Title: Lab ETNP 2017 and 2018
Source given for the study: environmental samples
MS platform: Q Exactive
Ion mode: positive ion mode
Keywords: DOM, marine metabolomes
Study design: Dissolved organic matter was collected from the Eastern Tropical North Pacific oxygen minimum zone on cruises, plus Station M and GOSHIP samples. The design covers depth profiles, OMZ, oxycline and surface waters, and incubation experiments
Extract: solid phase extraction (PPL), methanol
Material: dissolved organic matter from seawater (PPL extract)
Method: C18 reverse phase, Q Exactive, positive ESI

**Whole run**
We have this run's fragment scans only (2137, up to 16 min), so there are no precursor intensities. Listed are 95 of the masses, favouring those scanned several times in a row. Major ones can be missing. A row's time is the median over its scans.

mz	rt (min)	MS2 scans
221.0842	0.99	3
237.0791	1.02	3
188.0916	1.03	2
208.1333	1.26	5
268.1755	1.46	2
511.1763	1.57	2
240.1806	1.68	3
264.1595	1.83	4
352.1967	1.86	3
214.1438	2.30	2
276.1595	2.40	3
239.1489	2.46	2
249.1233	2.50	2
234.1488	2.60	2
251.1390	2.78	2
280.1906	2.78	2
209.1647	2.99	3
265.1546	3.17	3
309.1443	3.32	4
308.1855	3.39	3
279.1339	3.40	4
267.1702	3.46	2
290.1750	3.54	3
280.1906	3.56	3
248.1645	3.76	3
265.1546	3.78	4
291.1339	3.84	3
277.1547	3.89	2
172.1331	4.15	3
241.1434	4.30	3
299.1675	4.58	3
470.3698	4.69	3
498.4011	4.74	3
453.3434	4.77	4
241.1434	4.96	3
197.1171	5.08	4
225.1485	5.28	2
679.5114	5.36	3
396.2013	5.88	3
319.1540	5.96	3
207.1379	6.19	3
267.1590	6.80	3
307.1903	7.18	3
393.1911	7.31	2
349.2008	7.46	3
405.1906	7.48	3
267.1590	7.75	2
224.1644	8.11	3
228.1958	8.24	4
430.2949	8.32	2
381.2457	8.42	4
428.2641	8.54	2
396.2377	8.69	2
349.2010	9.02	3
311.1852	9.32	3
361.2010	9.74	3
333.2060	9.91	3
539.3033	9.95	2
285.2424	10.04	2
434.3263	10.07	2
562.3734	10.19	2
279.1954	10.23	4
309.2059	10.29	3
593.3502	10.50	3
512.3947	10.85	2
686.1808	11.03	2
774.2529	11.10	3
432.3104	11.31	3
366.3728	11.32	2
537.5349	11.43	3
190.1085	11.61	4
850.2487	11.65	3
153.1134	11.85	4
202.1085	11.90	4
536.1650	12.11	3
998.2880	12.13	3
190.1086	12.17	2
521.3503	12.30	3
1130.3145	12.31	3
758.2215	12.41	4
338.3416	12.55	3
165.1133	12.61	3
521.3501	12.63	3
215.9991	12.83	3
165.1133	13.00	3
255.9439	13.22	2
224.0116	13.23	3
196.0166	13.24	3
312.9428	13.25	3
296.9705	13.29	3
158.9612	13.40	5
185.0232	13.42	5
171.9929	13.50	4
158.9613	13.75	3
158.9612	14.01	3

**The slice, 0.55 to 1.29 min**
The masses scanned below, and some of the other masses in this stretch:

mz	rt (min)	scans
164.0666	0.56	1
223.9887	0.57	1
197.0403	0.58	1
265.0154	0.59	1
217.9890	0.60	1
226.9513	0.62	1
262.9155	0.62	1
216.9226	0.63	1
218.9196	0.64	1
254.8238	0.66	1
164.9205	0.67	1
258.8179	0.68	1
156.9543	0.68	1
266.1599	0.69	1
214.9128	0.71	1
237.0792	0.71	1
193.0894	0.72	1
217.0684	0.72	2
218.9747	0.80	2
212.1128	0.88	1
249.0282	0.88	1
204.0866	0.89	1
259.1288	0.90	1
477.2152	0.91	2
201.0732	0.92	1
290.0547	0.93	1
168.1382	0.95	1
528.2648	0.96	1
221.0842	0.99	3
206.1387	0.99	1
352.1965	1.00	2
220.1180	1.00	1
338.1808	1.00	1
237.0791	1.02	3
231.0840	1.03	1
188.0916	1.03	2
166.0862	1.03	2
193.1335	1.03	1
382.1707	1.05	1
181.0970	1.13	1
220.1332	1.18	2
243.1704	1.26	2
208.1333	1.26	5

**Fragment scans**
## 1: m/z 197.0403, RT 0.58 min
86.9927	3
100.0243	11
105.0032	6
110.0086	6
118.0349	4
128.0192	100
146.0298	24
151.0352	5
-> Reads as magnesium adduct ion (MgC6H9N2O4+).

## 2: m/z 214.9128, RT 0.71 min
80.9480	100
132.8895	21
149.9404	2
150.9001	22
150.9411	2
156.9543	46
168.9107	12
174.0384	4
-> Reads as inorganic or metal-containing ion.

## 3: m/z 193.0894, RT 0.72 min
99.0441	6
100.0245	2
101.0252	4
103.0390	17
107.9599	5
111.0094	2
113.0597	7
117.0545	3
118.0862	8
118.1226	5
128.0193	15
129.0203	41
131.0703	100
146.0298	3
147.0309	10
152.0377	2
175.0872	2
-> Best ion formula, uncertain: C8H17O3S+.
Structure candidates for C8H17O3S [M]+, most likely first:
- 15% COC(=O)CC(O)CC[S+](C)C (in silico)
- 85% not listed
Assigned peaks:
- 99.0441 C5H7O2+
- 103.0390 C4H7O3+ (loss of C4H10S)
- 113.0597 C6H9O2+
- 131.0703 C6H11O3+ (loss of C2H6S)

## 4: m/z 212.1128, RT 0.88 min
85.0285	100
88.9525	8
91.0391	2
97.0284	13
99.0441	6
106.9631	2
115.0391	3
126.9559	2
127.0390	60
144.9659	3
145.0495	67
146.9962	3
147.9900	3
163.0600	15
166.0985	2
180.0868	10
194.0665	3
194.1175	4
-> Likely formula C7H14O6 ([M+NH4]+, ion C7H18NO6+). Class: Organooxygen compounds.
Structure candidates for C7H14O6 [M+NH4]+, most likely first:
- 50% Methyl beta-galactoside, COC1OC(CO)C(O)C(O)C1O
- 11% 1-(5-hydroxy-4-methoxy-1,3-dioxan-2-yl)ethane-1,2-diol, COC1OC(C(O)CO)OCC1O
- 39% not listed
Assigned peaks:
- 85.0285 C4H5O2+
- 97.0284 C5H5O2+
- 99.0441 C5H7O2+
- 127.0390 C6H7O3+
- 145.0495 C6H9O4+
- 163.0600 C6H11O5+
- 180.0868 C6H14NO5+ (loss of CH4O)

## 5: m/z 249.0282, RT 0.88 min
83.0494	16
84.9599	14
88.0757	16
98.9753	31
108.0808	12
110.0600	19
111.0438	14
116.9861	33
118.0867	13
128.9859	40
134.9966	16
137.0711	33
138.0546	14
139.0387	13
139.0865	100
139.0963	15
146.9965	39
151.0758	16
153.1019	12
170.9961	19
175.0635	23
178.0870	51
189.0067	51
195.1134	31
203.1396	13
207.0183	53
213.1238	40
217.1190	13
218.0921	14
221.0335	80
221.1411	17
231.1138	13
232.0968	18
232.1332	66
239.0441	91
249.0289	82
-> Reads as calcium adduct ion (CaC7H13O7+). This scan alone may not settle the call.

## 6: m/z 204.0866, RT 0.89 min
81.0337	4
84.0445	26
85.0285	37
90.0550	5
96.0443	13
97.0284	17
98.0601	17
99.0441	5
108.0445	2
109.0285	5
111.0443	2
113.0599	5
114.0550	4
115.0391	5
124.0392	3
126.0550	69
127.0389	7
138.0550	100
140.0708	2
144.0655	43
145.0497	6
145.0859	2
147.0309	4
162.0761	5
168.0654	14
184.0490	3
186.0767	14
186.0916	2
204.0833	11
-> [M+H-H2O]+ of C8H15NO6; probably N-acetylglucosamine, CC(=O)NC1C(O)OC(CO)C(O)C1O or a near isomer. Class: Organooxygen compounds.
Structure candidates for C8H15NO6 [M+H-H2O]+, most likely first:
- 44% N-acetylglucosamine, CC(=O)NC1C(O)OC(CO)C(O)C1O
- 5% N-Acetyl-D-Mannosamine, CC(=O)NC(C=O)C(O)C(O)C(O)CO
- 51% not listed
Assigned peaks:
- 81.0337 C5H5O+
- 84.0445 C4H6NO+
- 85.0285 C4H5O2+
- 90.0550 C3H8NO2+
- 96.0443 C5H6NO+
- 97.0284 C5H5O2+
- 98.0601 C5H8NO+
- 99.0441 C5H7O2+
- 109.0285 C6H5O2+
- 113.0599 C6H9O2+ (loss of C2H5NO3)
- 114.0550 C5H8NO2+ (loss of C3H6O3)
- 115.0391 C5H7O3+ (loss of C3H7NO2)
- 126.0550 C6H8NO2+ (loss of C2H6O3)
- 127.0389 C6H7O3+ (loss of C2H7NO2)
- 138.0550 C7H8NO2+
- 144.0655 C6H10NO3+ (loss of C2H4O2)
- 145.0497 C6H9O4+ (loss of C2H5NO)
- 162.0761 C6H12NO4+ (loss of C2H2O)
- 168.0654 C8H10NO3+ (loss of 2 H2O)
- 186.0767 C8H12NO4+ (loss of H2O)

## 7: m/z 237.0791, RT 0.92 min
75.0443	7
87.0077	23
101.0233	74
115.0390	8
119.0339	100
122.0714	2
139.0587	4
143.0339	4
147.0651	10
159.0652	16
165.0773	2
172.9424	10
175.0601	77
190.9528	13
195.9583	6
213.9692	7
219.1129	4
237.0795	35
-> Ranked ion formulas (unconfirmed): C9H17O5S+ 0.67. Top candidate: [M+H]+ of C9H16O5S. Under C9H17O5S+: fragments: 175.0601 C7H11O5+, 159.0652 C7H11O4+, 147.0651 C6H11O4+, 119.0339 C4H7O4+, 115.0390 C5H7O3+, 101.0233 C4H5O3+, 87.0077 C3H3O3+, 75.0443 C3H7O2+.

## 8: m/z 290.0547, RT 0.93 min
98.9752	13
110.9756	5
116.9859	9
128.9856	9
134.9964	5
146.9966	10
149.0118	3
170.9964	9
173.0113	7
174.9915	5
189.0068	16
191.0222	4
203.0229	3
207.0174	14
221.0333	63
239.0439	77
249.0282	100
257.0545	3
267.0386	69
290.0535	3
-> Reads as metal adduct ion.

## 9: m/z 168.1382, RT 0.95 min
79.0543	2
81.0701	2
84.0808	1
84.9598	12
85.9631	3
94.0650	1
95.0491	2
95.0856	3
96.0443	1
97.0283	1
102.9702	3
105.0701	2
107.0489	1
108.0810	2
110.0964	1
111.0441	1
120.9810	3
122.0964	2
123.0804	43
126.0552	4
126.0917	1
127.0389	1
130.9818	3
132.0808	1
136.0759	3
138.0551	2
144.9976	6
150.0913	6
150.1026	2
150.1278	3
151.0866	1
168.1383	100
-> The ion is C10H18NO+.
Assigned peaks:
- 79.0543 C6H7+ (loss of C4H11NO)
- 81.0701 C6H9+ (loss of C4H9NO)
- 95.0491 C6H7O+ (loss of C4H11N)
- 95.0856 C7H11+ (loss of C3H7NO)
- 105.0701 C8H9+
- 108.0810 C7H10N+ (loss of C3H8O)
- 122.0964 C8H12N+ (loss of C2H6O)
- 123.0804 C8H11O+ (loss of C2H7N)
- 150.1278 C10H16N+ (loss of H2O)
- 168.1383 C10H18NO+ precursor

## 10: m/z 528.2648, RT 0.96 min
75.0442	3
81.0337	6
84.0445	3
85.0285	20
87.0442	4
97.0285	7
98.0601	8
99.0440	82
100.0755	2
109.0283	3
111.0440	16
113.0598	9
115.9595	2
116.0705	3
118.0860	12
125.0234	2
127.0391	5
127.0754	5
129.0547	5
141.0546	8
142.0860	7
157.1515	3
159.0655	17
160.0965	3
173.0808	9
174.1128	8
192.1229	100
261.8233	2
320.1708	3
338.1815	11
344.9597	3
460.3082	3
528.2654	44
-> Likely formula C22H41NO13 ([M+H]+, ion C22H42NO13+). Class: Organooxygen compounds.
Assigned peaks:
- 81.0337 C5H5O+
- 85.0285 C4H5O2+
- 87.0442 C4H7O2+
- 97.0285 C5H5O2+
- 98.0601 C5H8NO+
- 99.0440 C5H7O2+
- 111.0440 C6H7O2+
- 113.0598 C6H9O2+
- 118.0860 C5H12NO2+
- 127.0391 C6H7O3+
- 127.0754 C7H11O2+
- 129.0547 C6H9O3+
- 141.0546 C7H9O3+
- 142.0860 C7H12NO2+
- 159.0655 C7H11O4+
- 173.0808 C8H13O4+
- 174.1128 C8H16NO3+
- 192.1229 C8H18NO4+
- 338.1815 C14H28NO8+
- 528.2654 C22H42NO13+ precursor

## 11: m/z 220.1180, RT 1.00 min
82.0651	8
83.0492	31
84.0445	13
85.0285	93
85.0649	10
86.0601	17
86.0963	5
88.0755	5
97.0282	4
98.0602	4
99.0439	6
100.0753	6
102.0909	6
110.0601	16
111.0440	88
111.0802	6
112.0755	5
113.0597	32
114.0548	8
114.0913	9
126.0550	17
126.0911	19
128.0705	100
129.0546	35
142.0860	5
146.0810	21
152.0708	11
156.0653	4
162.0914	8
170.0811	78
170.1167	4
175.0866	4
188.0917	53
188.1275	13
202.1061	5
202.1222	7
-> Likely formula C9H17NO5 ([M+H]+, ion C9H18NO5+). Class: Organooxygen compounds.
Assigned peaks:
- 82.0651 C5H8N+
- 83.0492 C5H7O+
- 84.0445 C4H6NO+
- 85.0285 C4H5O2+
- 85.0649 C5H9O+
- 86.0601 C4H8NO+
- 86.0963 C5H12N+
- 88.0755 C4H10NO+
- 97.0282 C5H5O2+
- 99.0439 C5H7O2+
- 100.0753 C5H10NO+
- 102.0909 C5H12NO+
- 110.0601 C6H8NO+
- 111.0440 C6H7O2+
- 111.0802 C7H11O+
- 112.0755 C6H10NO+
- 113.0597 C6H9O2+
- 114.0548 C5H8NO2+
- 114.0913 C6H12NO+
- 126.0550 C6H8NO2+
- 126.0911 C7H12NO+ (loss of C2H6O4)
- 128.0705 C6H10NO2+ (loss of C3H8O3)
- 129.0546 C6H9O3+ (loss of C3H9NO2)
- 142.0860 C7H12NO2+ (loss of C2H6O3)
- 146.0810 C6H12NO3+ (loss of C3H6O2)
- 152.0708 C8H10NO2+
- 156.0653 C7H10NO3+
- 170.0811 C8H12NO3+
- 188.0917 C8H14NO4+ (loss of CH4O)

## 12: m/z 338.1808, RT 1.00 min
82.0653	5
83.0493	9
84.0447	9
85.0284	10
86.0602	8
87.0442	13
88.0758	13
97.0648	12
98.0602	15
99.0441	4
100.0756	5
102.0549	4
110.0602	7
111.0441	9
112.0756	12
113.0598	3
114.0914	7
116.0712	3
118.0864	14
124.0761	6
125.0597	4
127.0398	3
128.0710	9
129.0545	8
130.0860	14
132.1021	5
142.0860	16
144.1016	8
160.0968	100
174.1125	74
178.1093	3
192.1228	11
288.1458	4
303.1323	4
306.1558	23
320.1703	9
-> The ion is C14H28NO8+. Class: Organooxygen compounds.
Assigned peaks:
- 82.0653 C5H8N+
- 83.0493 C5H7O+
- 84.0447 C4H6NO+
- 85.0284 C4H5O2+
- 86.0602 C4H8NO+
- 87.0442 C4H7O2+
- 88.0758 C4H10NO+
- 97.0648 C6H9O+
- 98.0602 C5H8NO+
- 100.0756 C5H10NO+
- 102.0549 C4H8NO2+
- 110.0602 C6H8NO+
- 111.0441 C6H7O2+
- 112.0756 C6H10NO+
- 114.0914 C6H12NO+
- 118.0864 C5H12NO2+
- 124.0761 C7H10NO+
- 125.0597 C7H9O2+
- 128.0710 C6H10NO2+
- 129.0545 C6H9O3+
- 130.0860 C6H12NO2+
- 132.1021 C6H14NO2+
- 142.0860 C7H12NO2+
- 144.1016 C7H14NO2+
- 160.0968 C7H14NO3+
- 174.1125 C8H16NO3+
- 192.1228 C8H18NO4+
- 320.1703 C14H26NO7+ (loss of H2O)

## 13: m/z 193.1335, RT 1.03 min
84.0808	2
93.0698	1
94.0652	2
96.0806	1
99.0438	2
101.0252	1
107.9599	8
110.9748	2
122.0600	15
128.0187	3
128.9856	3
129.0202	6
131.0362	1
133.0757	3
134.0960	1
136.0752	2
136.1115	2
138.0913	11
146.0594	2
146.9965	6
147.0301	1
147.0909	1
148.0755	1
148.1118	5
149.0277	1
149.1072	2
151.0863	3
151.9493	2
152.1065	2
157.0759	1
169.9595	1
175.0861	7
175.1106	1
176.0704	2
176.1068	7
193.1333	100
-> The ion is C11H17N2O+.
Assigned peaks:
- 84.0808 C5H10N+
- 93.0698 C7H9+
- 94.0652 C6H8N+ (loss of C5H9NO)
- 96.0806 C6H10N+ (loss of C5H7NO)
- 122.0600 C7H8NO+ (loss of C4H9N)
- 133.0757 C8H9N2+ (loss of C3H8O)
- 134.0960 C9H12N+ (loss of C2H5NO)
- 136.0752 C8H10NO+ (loss of C3H7N)
- 136.1115 C9H14N+ (loss of C2H3NO)
- 138.0913 C8H12NO+ (loss of C3H5N)
- 147.0909 C9H11N2+ (loss of C2H6O)
- 148.0755 C9H10NO+ (loss of C2H7N)
- 148.1118 C10H14N+ (loss of CH3NO)
- 149.1072 C9H13N2+ (loss of C2H4O)
- 151.0863 C8H11N2O+ (loss of C3H6)
- 152.1065 C9H14NO+ (loss of C2H3N)
- 176.1068 C11H14NO+ (loss of NH3)
- 193.1333 C11H17N2O+ precursor

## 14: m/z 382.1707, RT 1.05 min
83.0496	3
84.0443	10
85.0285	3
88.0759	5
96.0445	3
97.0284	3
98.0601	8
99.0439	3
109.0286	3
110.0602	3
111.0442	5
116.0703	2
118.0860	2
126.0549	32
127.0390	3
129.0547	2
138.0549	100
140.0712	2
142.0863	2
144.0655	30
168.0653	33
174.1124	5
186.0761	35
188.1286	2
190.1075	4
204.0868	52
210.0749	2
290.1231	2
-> Likely formula C15H27NO10 ([M+H]+, ion C15H28NO10+).
Assigned peaks:
- 84.0443 C4H6NO+
- 88.0759 C4H10NO+
- 98.0601 C5H8NO+
- 111.0442 C6H7O2+
- 126.0549 C6H8NO2+
- 138.0549 C7H8NO2+
- 144.0655 C6H10NO3+
- 168.0653 C8H10NO3+
- 174.1124 C8H16NO3+
- 186.0761 C8H12NO4+
- 204.0868 C8H14NO5+

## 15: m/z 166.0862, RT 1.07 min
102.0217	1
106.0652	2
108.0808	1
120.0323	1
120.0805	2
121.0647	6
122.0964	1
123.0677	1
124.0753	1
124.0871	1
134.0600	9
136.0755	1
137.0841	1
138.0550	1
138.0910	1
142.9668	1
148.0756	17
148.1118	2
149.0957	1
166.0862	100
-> Likely formula C9H11NO2 ([M+H]+, ion C9H12NO2+).
Assigned peaks:
- 106.0652 C7H8N+ (loss of C2H4O2)
- 120.0805 C8H10N+ (loss of CH2O2)
- 121.0647 C8H9O+ (loss of CH3NO)
- 124.0753 C7H10NO+ (loss of C2H2O)
- 134.0600 C8H8NO+ (loss of CH4O)
- 136.0755 C8H10NO+ (loss of CH2O)
- 138.0550 C7H8NO2+ (loss of C2H4)
- 138.0910 C8H12NO+ (loss of CO)
- 148.0756 C9H10NO+ (loss of H2O)
- 166.0862 C9H12NO2+ precursor

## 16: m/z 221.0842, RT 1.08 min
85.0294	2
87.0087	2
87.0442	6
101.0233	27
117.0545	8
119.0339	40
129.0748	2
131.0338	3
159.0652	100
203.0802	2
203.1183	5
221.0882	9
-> Likely formula C9H17O4S ([M]+, ion C9H17O4S+).
Structure candidates for C9H17O4S [M]+, most likely first:
- 12% COC(=O)CC(=O)OCCC[S+](C)C (in silico)
- 88% not listed
Assigned peaks:
- 87.0442 C4H7O2+
- 101.0233 C4H5O3+
- 117.0545 C5H9O3+
- 119.0339 C4H7O4+
- 159.0652 C7H11O4+ (loss of C2H6S)

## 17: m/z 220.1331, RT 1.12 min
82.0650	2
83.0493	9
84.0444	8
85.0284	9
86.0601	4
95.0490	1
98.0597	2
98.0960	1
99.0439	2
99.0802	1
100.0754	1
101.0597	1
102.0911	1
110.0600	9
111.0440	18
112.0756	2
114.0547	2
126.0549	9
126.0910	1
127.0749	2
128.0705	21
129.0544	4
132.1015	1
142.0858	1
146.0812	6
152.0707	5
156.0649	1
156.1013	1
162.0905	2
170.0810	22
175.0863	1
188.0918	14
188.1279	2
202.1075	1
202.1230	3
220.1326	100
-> Likely formula C13H17NO2 ([M+H]+, ion C13H18NO2+).
Assigned peaks:
- 82.0650 C5H8N+
- 83.0493 C5H7O+
- 84.0444 C4H6NO+
- 85.0284 C4H5O2+
- 86.0601 C4H8NO+
- 95.0490 C6H7O+
- 98.0597 C5H8NO+
- 98.0960 C6H12N+
- 99.0439 C5H7O2+
- 99.0802 C6H11O+
- 100.0754 C5H10NO+
- 101.0597 C5H9O2+
- 102.0911 C5H12NO+
- 110.0600 C6H8NO+
- 111.0440 C6H7O2+
- 112.0756 C6H10NO+
- 114.0547 C5H8NO2+
- 126.0549 C6H8NO2+ (loss of C7H10)
- 126.0910 C7H12NO+ (loss of C6H6O)
- 127.0749 C7H11O2+ (loss of C6H7N)
- 128.0705 C6H10NO2+ (loss of C7H8)
- 142.0858 C7H12NO2+ (loss of C6H6)
- 152.0707 C8H10NO2+ (loss of C5H8)
- 156.1013 C8H14NO2+ (loss of C5H4)
- 162.0905 C10H12NO+ (loss of C3H6O)
- 202.1230 C13H16NO+ (loss of H2O)
- 220.1326 C13H18NO2+ precursor

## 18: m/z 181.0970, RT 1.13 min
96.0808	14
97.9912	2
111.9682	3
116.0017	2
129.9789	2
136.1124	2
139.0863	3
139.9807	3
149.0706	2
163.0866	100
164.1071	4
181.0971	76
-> The ion is C9H13N2O2+.
Assigned peaks:
- 96.0808 C6H10N+ (loss of C3H3NO2)
- 163.0866 C9H11N2O+ (loss of H2O)
- 181.0971 C9H13N2O2+ precursor

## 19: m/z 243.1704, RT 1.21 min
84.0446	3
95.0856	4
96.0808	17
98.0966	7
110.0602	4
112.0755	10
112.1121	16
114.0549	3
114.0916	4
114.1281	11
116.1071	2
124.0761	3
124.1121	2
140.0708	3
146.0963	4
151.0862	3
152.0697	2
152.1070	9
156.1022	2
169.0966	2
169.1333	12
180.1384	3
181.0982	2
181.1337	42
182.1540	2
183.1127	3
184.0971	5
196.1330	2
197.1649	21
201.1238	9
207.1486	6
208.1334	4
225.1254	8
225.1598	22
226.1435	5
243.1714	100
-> The ion is C12H23N2O3+.
Assigned peaks:
- 84.0446 C4H6NO+
- 95.0856 C7H11+
- 96.0808 C6H10N+
- 98.0966 C6H12N+
- 110.0602 C6H8NO+
- 112.0755 C6H10NO+
- 112.1121 C7H14N+
- 114.0549 C5H8NO2+
- 114.0916 C6H12NO+
- 114.1281 C7H16N+
- 116.1071 C6H14NO+
- 124.0761 C7H10NO+
- 124.1121 C8H14N+
- 140.0708 C7H10NO2+
- 146.0963 C10H12N+
- 152.1070 C9H14NO+ (loss of C3H9NO2)
- 156.1022 C8H14NO2+ (loss of C4H9NO)
- 169.0966 C8H13N2O2+ (loss of C4H10O)
- 169.1333 C9H17N2O+ (loss of C3H6O2)
- 180.1384 C11H18NO+ (loss of CH5NO2)
- 181.0982 C9H13N2O2+
- 181.1337 C10H17N2O+ (loss of C2H6O2)
- 182.1540 C11H20NO+ (loss of CH3NO2)
- 183.1127 C9H15N2O2+ (loss of C3H8O)
- 184.0971 C9H14NO3+ (loss of C3H9N)
- 196.1330 C11H18NO2+ (loss of CH5NO)
- 197.1649 C11H21N2O+ (loss of CH2O2)
- 201.1238 C9H17N2O3+ (loss of C3H6)
- 207.1486 C12H19N2O+ (loss of 2 H2O)
- 208.1334 C12H18NO2+ (loss of H2O + NH3)
- 225.1598 C12H21N2O2+ (loss of H2O)
- 226.1435 C12H20NO3+ (loss of NH3)
- 243.1714 C12H23N2O3+ precursor

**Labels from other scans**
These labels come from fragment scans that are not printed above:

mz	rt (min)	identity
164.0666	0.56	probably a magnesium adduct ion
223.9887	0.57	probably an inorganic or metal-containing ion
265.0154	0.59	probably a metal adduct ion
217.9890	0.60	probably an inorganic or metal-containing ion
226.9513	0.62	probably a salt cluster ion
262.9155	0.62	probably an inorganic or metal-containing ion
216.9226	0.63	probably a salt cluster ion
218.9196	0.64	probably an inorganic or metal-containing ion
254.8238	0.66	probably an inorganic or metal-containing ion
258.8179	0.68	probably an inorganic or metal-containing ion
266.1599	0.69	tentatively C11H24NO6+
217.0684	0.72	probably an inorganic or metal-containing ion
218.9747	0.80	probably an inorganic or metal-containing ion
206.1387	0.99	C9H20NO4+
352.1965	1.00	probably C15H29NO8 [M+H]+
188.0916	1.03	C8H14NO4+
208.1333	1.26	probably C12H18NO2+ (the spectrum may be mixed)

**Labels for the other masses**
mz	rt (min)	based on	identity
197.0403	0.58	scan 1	probably a magnesium adduct ion
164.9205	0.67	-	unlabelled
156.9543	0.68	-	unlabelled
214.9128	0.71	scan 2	probably an inorganic or metal-containing ion
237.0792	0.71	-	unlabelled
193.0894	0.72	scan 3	tentatively C8H17O3S+
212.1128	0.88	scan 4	probably C7H14O6 [M+NH4]+
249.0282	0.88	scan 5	probably a calcium adduct ion
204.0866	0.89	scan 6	likely N-acetylglucosamine or an isomer, C8H15NO6 [M+H-H2O]+
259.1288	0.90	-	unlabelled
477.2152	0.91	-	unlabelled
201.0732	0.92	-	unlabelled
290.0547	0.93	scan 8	probably a metal adduct ion
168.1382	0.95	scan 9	C10H18NO+
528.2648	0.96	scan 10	probably C22H41NO13 [M+H]+
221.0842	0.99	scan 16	probably C9H17O4S [M]+
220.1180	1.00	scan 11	probably C9H17NO5 [M+H]+
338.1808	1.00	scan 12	C14H28NO8+
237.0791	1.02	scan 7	unlabelled
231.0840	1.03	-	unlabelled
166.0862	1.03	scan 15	probably C9H11NO2 [M+H]+
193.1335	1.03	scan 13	C11H17N2O+
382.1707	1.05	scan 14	probably C15H27NO10 [M+H]+
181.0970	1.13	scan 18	C9H13N2O2+
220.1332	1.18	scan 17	probably C13H17NO2 [M+H]+
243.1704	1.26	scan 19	C12H23N2O3+